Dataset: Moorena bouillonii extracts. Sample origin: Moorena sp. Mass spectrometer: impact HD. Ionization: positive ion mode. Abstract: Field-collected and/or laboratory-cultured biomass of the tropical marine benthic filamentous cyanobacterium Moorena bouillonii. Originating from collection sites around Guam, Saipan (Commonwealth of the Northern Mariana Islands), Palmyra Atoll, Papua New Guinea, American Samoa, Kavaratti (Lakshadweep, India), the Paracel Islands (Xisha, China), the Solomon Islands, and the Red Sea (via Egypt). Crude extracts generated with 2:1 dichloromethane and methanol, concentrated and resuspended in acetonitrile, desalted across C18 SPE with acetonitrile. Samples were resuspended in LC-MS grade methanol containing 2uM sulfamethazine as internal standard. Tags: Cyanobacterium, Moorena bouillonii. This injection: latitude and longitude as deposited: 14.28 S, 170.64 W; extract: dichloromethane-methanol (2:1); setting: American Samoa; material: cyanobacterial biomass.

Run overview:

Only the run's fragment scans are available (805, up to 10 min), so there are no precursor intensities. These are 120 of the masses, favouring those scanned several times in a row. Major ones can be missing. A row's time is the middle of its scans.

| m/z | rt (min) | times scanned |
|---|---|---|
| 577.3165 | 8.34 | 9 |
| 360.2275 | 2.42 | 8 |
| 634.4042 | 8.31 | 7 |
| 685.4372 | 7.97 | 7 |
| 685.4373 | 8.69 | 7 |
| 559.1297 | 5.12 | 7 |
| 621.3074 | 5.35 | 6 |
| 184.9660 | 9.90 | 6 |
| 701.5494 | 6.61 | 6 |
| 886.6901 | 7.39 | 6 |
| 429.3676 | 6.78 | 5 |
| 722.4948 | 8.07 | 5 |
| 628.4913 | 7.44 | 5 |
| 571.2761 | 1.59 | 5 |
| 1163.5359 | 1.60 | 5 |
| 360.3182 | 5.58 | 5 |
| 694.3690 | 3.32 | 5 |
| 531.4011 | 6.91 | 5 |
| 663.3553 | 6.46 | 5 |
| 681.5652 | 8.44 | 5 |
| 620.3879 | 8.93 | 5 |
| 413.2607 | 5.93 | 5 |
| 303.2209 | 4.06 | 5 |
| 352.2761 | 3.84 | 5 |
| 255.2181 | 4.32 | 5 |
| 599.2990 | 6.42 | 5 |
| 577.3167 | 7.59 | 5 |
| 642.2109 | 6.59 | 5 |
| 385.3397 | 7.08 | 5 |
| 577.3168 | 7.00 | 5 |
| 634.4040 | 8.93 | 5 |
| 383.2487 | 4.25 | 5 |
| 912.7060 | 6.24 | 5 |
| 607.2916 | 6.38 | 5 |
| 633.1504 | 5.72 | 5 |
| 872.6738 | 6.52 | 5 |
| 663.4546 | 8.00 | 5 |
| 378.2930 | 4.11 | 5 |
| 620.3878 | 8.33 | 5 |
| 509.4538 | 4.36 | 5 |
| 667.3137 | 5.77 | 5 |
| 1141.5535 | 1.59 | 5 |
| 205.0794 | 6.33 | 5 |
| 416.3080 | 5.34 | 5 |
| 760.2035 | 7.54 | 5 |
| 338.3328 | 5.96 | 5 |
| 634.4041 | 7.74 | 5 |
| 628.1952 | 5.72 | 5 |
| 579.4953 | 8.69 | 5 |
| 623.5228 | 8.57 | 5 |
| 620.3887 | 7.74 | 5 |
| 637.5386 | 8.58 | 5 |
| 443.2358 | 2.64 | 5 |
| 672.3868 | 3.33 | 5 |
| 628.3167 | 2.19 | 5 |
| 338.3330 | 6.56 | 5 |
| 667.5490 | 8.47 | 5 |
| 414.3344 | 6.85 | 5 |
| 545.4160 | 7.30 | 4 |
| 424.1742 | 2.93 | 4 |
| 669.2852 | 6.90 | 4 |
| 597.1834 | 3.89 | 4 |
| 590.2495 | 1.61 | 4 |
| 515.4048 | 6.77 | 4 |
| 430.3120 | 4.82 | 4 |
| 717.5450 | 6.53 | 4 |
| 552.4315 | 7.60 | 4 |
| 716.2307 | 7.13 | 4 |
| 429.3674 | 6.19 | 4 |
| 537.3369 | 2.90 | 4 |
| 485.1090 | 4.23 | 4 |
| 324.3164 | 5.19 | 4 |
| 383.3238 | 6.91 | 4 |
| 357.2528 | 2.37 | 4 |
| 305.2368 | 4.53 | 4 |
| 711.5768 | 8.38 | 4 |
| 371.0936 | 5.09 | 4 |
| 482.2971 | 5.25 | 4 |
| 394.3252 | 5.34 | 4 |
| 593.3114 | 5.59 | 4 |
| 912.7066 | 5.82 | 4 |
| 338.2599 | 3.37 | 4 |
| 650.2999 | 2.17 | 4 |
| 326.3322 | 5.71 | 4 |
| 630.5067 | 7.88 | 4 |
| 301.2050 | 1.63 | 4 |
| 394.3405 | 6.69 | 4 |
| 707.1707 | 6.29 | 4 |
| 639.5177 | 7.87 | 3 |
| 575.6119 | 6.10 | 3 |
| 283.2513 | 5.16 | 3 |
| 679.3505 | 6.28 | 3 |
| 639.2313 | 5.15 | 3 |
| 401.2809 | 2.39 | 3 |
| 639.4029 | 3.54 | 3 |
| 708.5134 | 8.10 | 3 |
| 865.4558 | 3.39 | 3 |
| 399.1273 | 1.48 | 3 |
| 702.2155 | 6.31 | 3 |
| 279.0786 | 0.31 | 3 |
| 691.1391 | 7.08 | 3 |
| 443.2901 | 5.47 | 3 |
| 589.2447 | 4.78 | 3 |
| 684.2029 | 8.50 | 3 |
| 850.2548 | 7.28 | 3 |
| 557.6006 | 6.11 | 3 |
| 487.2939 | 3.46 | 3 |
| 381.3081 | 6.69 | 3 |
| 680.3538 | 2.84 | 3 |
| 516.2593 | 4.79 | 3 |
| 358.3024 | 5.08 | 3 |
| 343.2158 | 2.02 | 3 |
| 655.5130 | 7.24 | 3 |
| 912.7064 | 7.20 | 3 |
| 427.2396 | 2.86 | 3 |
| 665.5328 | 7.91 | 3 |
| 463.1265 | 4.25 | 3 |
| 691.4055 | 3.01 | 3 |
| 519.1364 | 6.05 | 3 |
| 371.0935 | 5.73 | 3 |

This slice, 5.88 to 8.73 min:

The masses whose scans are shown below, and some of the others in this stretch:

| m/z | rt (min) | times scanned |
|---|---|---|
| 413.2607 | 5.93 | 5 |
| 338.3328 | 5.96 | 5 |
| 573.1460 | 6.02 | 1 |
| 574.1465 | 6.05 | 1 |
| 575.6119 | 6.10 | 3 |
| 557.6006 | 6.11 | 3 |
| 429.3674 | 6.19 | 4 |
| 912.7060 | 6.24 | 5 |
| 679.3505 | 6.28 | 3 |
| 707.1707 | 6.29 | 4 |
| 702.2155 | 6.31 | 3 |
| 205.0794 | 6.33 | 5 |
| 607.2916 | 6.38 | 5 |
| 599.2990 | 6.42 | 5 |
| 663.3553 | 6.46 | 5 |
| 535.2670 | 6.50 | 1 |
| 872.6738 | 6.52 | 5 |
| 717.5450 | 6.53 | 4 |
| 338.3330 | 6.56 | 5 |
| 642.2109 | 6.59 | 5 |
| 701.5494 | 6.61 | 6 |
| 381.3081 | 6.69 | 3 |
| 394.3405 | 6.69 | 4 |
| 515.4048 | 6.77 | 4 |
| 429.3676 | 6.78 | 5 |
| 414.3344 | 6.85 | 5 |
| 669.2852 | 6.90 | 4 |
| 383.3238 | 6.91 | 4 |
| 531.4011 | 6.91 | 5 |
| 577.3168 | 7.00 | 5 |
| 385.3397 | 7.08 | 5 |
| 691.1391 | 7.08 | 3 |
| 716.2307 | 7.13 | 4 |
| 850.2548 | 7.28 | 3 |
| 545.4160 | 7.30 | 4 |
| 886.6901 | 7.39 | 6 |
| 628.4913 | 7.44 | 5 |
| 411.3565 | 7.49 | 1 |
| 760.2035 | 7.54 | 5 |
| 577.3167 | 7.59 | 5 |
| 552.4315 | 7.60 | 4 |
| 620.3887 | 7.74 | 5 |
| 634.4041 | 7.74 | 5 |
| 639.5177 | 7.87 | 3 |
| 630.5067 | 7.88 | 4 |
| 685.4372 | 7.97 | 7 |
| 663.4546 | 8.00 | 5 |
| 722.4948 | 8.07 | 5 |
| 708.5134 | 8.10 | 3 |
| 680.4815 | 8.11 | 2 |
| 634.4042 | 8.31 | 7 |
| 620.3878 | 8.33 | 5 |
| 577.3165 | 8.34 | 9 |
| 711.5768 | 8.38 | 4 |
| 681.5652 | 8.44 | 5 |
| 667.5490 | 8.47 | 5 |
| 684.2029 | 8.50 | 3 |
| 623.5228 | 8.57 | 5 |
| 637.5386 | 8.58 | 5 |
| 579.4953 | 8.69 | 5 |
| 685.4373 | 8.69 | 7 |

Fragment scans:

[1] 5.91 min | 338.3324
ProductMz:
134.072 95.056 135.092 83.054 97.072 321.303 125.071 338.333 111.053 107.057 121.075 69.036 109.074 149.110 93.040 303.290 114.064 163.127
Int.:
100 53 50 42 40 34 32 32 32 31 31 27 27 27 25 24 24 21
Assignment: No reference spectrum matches. Formula: undetermined. Small ions: 135.092 C8H11N2+.

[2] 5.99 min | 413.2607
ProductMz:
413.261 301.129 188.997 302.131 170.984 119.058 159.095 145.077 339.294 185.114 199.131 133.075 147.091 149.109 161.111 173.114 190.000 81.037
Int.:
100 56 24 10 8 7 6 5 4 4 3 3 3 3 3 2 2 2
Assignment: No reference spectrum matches. Formula: undetermined. Small ions: 147.091 C9H11N2+, 145.077 C9H9N2+.

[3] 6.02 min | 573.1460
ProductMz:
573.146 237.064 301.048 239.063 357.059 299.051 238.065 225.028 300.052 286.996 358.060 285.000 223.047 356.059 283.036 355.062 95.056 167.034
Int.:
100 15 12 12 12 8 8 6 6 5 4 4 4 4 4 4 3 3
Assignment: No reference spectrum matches. Formula: undetermined.

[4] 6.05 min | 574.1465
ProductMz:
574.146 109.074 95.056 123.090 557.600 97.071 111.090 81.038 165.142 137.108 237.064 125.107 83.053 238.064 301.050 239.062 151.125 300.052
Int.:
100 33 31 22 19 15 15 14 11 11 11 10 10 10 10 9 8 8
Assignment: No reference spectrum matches. Formula: undetermined. Small ions: 125.107 C7H13N2+.

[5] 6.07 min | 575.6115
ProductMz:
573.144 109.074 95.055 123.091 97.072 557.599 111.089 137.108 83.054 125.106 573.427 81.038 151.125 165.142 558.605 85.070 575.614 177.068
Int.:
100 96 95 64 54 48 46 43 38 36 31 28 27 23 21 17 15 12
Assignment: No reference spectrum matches. Formula: undetermined. Losses from the precursor: H2O to 557.599. Small ions: 137.108 C8H13N2+, 123.091 C7H11N2+.

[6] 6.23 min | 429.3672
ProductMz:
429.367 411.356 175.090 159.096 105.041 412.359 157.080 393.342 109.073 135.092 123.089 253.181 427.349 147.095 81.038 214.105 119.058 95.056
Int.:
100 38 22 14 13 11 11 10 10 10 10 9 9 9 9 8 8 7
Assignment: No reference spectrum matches. Formula: undetermined. Losses from the precursor: H2O to 411.356. Small ions: 135.092 C8H11N2+.

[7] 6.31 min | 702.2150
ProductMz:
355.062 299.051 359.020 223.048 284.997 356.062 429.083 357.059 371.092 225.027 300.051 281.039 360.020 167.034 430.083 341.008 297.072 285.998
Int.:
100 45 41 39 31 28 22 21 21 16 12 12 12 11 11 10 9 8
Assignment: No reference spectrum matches. Candidate ion formulas, none certain: C32H36N3O15+, score 0.23.

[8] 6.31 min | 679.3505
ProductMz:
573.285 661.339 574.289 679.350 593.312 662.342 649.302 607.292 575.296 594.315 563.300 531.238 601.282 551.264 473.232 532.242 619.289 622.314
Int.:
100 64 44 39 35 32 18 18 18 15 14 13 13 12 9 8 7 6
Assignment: Tentative composition C40H47N4O6+. A better scan would help confirm this. Estimated probability 0.60.
Peak formulas, by exact mass:
- 531.238 = C33H31N4O3+
- 551.264 = C33H35N4O4+
- 573.285 = C36H37N4O3+
- 593.312 = C36H41N4O4+
- 607.292 = C36H39N4O5+
- 619.289 = C37H39N4O5+
- 649.302 = C38H41N4O6+
- 661.339 = C40H45N4O5+
- 679.350 = C40H47N4O6+ precursor

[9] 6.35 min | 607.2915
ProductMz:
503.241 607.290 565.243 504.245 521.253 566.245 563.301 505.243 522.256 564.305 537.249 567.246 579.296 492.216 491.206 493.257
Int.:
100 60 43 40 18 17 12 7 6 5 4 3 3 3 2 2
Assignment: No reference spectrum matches. Formula: undetermined. Losses from the precursor: C3H6 to 565.243, CO2 to 563.301.

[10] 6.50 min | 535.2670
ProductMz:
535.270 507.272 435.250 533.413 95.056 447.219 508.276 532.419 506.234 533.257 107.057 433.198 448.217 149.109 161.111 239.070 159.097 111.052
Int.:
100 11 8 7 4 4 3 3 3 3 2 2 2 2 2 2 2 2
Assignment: Tentative composition C30H40NaO7+.

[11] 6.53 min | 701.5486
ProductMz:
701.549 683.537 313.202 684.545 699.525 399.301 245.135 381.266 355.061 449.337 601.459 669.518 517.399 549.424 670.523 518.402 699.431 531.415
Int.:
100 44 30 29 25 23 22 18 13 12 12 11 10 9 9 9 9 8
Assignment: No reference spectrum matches. Formula: undetermined. Losses from the precursor: H2O to 683.537.

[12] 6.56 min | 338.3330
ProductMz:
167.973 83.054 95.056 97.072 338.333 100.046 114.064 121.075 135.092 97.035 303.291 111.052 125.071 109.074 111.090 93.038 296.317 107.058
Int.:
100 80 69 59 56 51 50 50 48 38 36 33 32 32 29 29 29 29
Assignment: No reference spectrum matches. Formula: undetermined. Small ions: 135.092 C8H11N2+, 125.071 C6H9N2O+.

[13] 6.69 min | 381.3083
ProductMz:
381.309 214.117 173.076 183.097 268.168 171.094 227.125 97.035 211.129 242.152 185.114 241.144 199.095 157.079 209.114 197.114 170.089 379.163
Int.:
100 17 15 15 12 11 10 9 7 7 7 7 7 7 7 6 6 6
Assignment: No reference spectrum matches. Formula: undetermined.

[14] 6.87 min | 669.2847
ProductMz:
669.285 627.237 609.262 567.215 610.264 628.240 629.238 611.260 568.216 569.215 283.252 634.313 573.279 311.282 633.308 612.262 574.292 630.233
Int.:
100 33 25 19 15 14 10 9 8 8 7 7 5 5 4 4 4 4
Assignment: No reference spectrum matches. Formula: undetermined. Losses from the precursor: HCl to 633.308, C3H6 to 627.237, C2H4O2 to 609.262.

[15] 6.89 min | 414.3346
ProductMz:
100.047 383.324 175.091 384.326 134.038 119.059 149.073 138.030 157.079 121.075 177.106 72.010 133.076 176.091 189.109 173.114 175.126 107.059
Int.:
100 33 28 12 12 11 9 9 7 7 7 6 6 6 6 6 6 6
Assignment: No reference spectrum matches. Formula: undetermined. Small ions: 138.030 C5H4N3O2+, 133.076 C8H9N2+.

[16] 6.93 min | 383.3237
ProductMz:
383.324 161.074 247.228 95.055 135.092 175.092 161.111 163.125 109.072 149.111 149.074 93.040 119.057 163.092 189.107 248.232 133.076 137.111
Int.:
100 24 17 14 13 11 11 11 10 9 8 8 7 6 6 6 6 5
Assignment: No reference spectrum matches. Formula: undetermined. Small ions: 135.092 C8H11N2+, 133.076 C8H9N2+.

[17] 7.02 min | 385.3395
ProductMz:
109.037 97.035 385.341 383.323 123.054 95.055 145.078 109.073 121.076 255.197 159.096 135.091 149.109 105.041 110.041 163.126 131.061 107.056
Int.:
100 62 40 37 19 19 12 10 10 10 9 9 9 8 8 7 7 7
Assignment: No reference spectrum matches. Formula: undetermined. Small ions: 131.061 C8H7N2+, 121.076 C7H9N2+.

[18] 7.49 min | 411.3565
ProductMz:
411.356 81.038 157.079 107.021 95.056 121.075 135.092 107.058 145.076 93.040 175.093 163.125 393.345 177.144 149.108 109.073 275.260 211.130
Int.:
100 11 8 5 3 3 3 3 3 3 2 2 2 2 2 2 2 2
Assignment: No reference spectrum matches. Formula: undetermined. Losses from the precursor: H2O to 393.345. Small ions: 145.076 C9H9N2+, 135.092 C8H11N2+.

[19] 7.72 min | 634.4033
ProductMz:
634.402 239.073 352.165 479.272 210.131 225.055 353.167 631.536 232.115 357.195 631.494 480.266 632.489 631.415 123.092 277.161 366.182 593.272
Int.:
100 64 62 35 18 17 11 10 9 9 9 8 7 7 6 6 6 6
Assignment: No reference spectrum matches. Formula: undetermined. Small ions: 123.092 C7H11N2+.

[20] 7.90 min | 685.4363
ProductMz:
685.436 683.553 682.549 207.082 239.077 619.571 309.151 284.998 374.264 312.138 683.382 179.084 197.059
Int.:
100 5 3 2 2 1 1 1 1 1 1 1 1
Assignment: Composition C42H63NaO4P+; not identified further. Another ion of the same compound would help confirm this.

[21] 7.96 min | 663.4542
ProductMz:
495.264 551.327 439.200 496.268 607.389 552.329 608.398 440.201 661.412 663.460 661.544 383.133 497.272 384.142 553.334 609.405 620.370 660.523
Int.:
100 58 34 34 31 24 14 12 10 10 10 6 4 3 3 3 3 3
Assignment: [M+H]+ of Tris(2,4-di-tert-butylphenyl)phosphate (C42H63O4P); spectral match. CC(C)(C)c1ccc(OP(=O)(Oc2ccc(C(C)(C)C)cc2C(C)(C)C)Oc2ccc(C(C)(C)C)cc2C(C)(C)C)c(C(C)(C)C)c1.
Peak formulas, by exact mass:
- 551.327 = C34H48O4P+
- 608.398 = C38H57O4P+•
- 663.460 = C42H64O4P+ precursor

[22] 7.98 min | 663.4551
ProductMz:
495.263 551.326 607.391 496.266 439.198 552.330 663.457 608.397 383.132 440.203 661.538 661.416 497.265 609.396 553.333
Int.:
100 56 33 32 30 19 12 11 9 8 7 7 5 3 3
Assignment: Composition C42H64O4P+; not identified further.

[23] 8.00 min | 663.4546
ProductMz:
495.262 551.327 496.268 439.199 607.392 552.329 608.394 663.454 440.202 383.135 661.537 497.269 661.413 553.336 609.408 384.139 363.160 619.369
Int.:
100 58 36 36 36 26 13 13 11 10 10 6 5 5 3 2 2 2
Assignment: Composition C42H64O4P+; not identified further. A better scan would help confirm this.

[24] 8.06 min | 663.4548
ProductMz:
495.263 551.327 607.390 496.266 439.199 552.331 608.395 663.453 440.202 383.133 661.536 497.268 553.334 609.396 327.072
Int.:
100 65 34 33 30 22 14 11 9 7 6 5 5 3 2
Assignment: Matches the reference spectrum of Tris(2,4-di-tert-butylphenyl)phosphate. Formula C42H63O4P, ion [M+H]+, structure CC(C)(C)c1ccc(OP(=O)(Oc2ccc(C(C)(C)C)cc2C(C)(C)C)Oc2ccc(C(C)(C)C)cc2C(C)(C)C)c(C(C)(C)C)c1.
Peak formulas, by exact mass:
- 551.327 = C34H48O4P+
- 607.390 = C38H56O4P+
- 663.453 = C42H64O4P+ precursor

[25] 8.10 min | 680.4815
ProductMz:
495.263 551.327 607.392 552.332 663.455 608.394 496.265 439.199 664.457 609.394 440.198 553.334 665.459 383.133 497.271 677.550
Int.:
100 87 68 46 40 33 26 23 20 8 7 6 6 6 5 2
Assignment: Tentative composition C42H67NO4P+.

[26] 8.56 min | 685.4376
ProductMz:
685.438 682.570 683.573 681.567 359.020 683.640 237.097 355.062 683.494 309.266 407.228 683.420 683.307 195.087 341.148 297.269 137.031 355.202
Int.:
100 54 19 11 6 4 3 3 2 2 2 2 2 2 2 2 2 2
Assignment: Composition C42H63NaO4P+; not identified further. Another ion of the same compound would help confirm this.

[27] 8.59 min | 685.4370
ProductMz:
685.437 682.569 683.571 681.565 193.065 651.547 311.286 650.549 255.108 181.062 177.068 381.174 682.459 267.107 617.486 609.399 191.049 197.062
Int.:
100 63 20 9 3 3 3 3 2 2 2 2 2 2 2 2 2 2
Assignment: Composition C42H63NaO4P+; not identified further. Another ion of the same compound would help confirm this.

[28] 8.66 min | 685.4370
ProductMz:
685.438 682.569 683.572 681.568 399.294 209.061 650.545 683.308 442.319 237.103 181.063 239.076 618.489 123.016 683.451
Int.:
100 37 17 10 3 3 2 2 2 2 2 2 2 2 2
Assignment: Composition C42H63NaO4P+; not identified further. Another ion of the same compound would help confirm this.

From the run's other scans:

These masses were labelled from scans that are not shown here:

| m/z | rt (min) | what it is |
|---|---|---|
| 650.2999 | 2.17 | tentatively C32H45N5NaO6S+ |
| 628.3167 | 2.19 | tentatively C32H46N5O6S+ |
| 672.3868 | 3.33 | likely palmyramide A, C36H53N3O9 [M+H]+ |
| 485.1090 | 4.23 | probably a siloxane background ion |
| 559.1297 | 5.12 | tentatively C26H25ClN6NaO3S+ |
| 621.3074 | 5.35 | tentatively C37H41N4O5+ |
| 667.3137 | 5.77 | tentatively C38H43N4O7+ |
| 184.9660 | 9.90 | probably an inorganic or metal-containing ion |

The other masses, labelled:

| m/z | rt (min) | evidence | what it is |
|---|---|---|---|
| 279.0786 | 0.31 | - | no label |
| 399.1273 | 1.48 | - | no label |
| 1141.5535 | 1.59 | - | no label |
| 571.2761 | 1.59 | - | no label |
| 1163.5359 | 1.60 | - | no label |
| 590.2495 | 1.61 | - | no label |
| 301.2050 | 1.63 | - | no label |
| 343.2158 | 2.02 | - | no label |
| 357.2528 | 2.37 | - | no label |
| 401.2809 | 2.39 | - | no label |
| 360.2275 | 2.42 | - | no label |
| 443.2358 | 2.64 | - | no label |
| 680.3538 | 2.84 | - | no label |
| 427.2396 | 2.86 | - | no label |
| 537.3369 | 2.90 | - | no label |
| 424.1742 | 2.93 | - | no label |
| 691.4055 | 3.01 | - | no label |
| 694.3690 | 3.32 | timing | probably [M+Na]+ of the molecule that gives 672.3868 (likely palmyramide A) |
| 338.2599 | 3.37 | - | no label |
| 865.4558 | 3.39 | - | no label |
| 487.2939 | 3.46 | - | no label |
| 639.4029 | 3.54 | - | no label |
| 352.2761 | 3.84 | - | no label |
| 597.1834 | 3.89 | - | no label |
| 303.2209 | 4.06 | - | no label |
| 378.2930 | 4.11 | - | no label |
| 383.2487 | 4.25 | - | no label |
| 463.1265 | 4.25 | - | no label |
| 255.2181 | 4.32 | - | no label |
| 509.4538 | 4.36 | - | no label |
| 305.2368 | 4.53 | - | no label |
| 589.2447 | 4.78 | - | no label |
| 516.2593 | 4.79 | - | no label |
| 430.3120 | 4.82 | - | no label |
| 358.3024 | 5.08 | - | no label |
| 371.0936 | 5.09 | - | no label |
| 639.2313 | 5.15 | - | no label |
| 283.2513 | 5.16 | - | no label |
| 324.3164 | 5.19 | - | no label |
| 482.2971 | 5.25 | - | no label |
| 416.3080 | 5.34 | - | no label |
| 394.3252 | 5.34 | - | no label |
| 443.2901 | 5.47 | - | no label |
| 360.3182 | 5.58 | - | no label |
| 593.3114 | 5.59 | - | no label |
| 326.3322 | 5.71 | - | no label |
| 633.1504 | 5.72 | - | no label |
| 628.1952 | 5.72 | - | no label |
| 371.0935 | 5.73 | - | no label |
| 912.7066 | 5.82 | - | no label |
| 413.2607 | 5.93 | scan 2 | no label |
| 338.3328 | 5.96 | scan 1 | no label |
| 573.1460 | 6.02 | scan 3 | no label |
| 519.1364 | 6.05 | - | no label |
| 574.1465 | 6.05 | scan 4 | no label |
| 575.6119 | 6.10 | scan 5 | no label |
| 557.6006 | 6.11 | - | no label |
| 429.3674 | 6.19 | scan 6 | no label |
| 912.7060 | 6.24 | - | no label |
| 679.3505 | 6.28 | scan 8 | tentatively C40H47N4O6+ |
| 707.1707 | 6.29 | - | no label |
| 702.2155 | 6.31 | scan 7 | no label |
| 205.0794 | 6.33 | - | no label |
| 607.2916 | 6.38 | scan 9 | no label |
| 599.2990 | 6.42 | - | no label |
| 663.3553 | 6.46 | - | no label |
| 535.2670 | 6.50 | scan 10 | tentatively C30H40NaO7+ |
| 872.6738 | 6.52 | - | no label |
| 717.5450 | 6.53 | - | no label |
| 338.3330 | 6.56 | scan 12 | no label |
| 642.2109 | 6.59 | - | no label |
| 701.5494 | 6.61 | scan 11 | no label |
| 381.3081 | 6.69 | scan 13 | no label |
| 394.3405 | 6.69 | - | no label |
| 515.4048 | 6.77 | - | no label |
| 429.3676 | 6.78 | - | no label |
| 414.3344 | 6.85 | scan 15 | no label |
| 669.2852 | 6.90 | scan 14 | no label |
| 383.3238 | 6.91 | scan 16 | no label |
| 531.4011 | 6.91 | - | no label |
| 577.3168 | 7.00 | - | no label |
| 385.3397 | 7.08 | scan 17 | no label |
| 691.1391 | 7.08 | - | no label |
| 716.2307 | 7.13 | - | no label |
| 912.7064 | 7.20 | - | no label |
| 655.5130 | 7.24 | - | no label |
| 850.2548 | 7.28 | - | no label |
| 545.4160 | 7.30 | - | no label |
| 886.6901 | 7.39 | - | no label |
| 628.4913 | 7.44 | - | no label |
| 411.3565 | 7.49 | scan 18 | no label |
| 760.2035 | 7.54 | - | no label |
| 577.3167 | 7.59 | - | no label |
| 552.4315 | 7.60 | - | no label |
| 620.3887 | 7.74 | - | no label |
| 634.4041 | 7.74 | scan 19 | no label |
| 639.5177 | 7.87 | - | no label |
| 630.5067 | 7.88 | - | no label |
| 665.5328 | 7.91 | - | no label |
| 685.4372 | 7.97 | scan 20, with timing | probably [M+Na]+ of the molecule that gives 663.4546 (putatively Tris(2,4-di-tert-butylphenyl)phosphate), usually a lab contaminant |
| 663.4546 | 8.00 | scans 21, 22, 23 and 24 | putatively Tris(2,4-di-tert-butylphenyl)phosphate, C42H63O4P [M+H]+, usually a lab contaminant |
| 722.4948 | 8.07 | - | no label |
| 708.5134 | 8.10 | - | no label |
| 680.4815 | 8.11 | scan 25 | tentatively C42H67NO4P+ |
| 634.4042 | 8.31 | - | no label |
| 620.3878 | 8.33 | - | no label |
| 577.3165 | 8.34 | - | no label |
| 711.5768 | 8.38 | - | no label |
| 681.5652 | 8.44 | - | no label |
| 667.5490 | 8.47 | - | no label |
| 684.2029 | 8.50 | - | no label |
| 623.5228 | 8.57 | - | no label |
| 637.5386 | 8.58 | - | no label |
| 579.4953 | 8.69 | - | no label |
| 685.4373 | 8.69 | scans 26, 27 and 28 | probably C42H63NaO4P+ |
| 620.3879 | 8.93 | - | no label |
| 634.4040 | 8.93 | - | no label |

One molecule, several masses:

- At 3.33 min, 2 masses probably come from one molecule, likely palmyramide A (C36H53N3O9): 672.3868 [M+H]+ and 694.3690 [M+Na]+.
- At 8.00 min, 2 masses probably come from one molecule, putatively Tris(2,4-di-tert-butylphenyl)phosphate (C42H63O4P), usually a lab contaminant: 663.4546 [M+H]+ and 685.4372 [M+Na]+.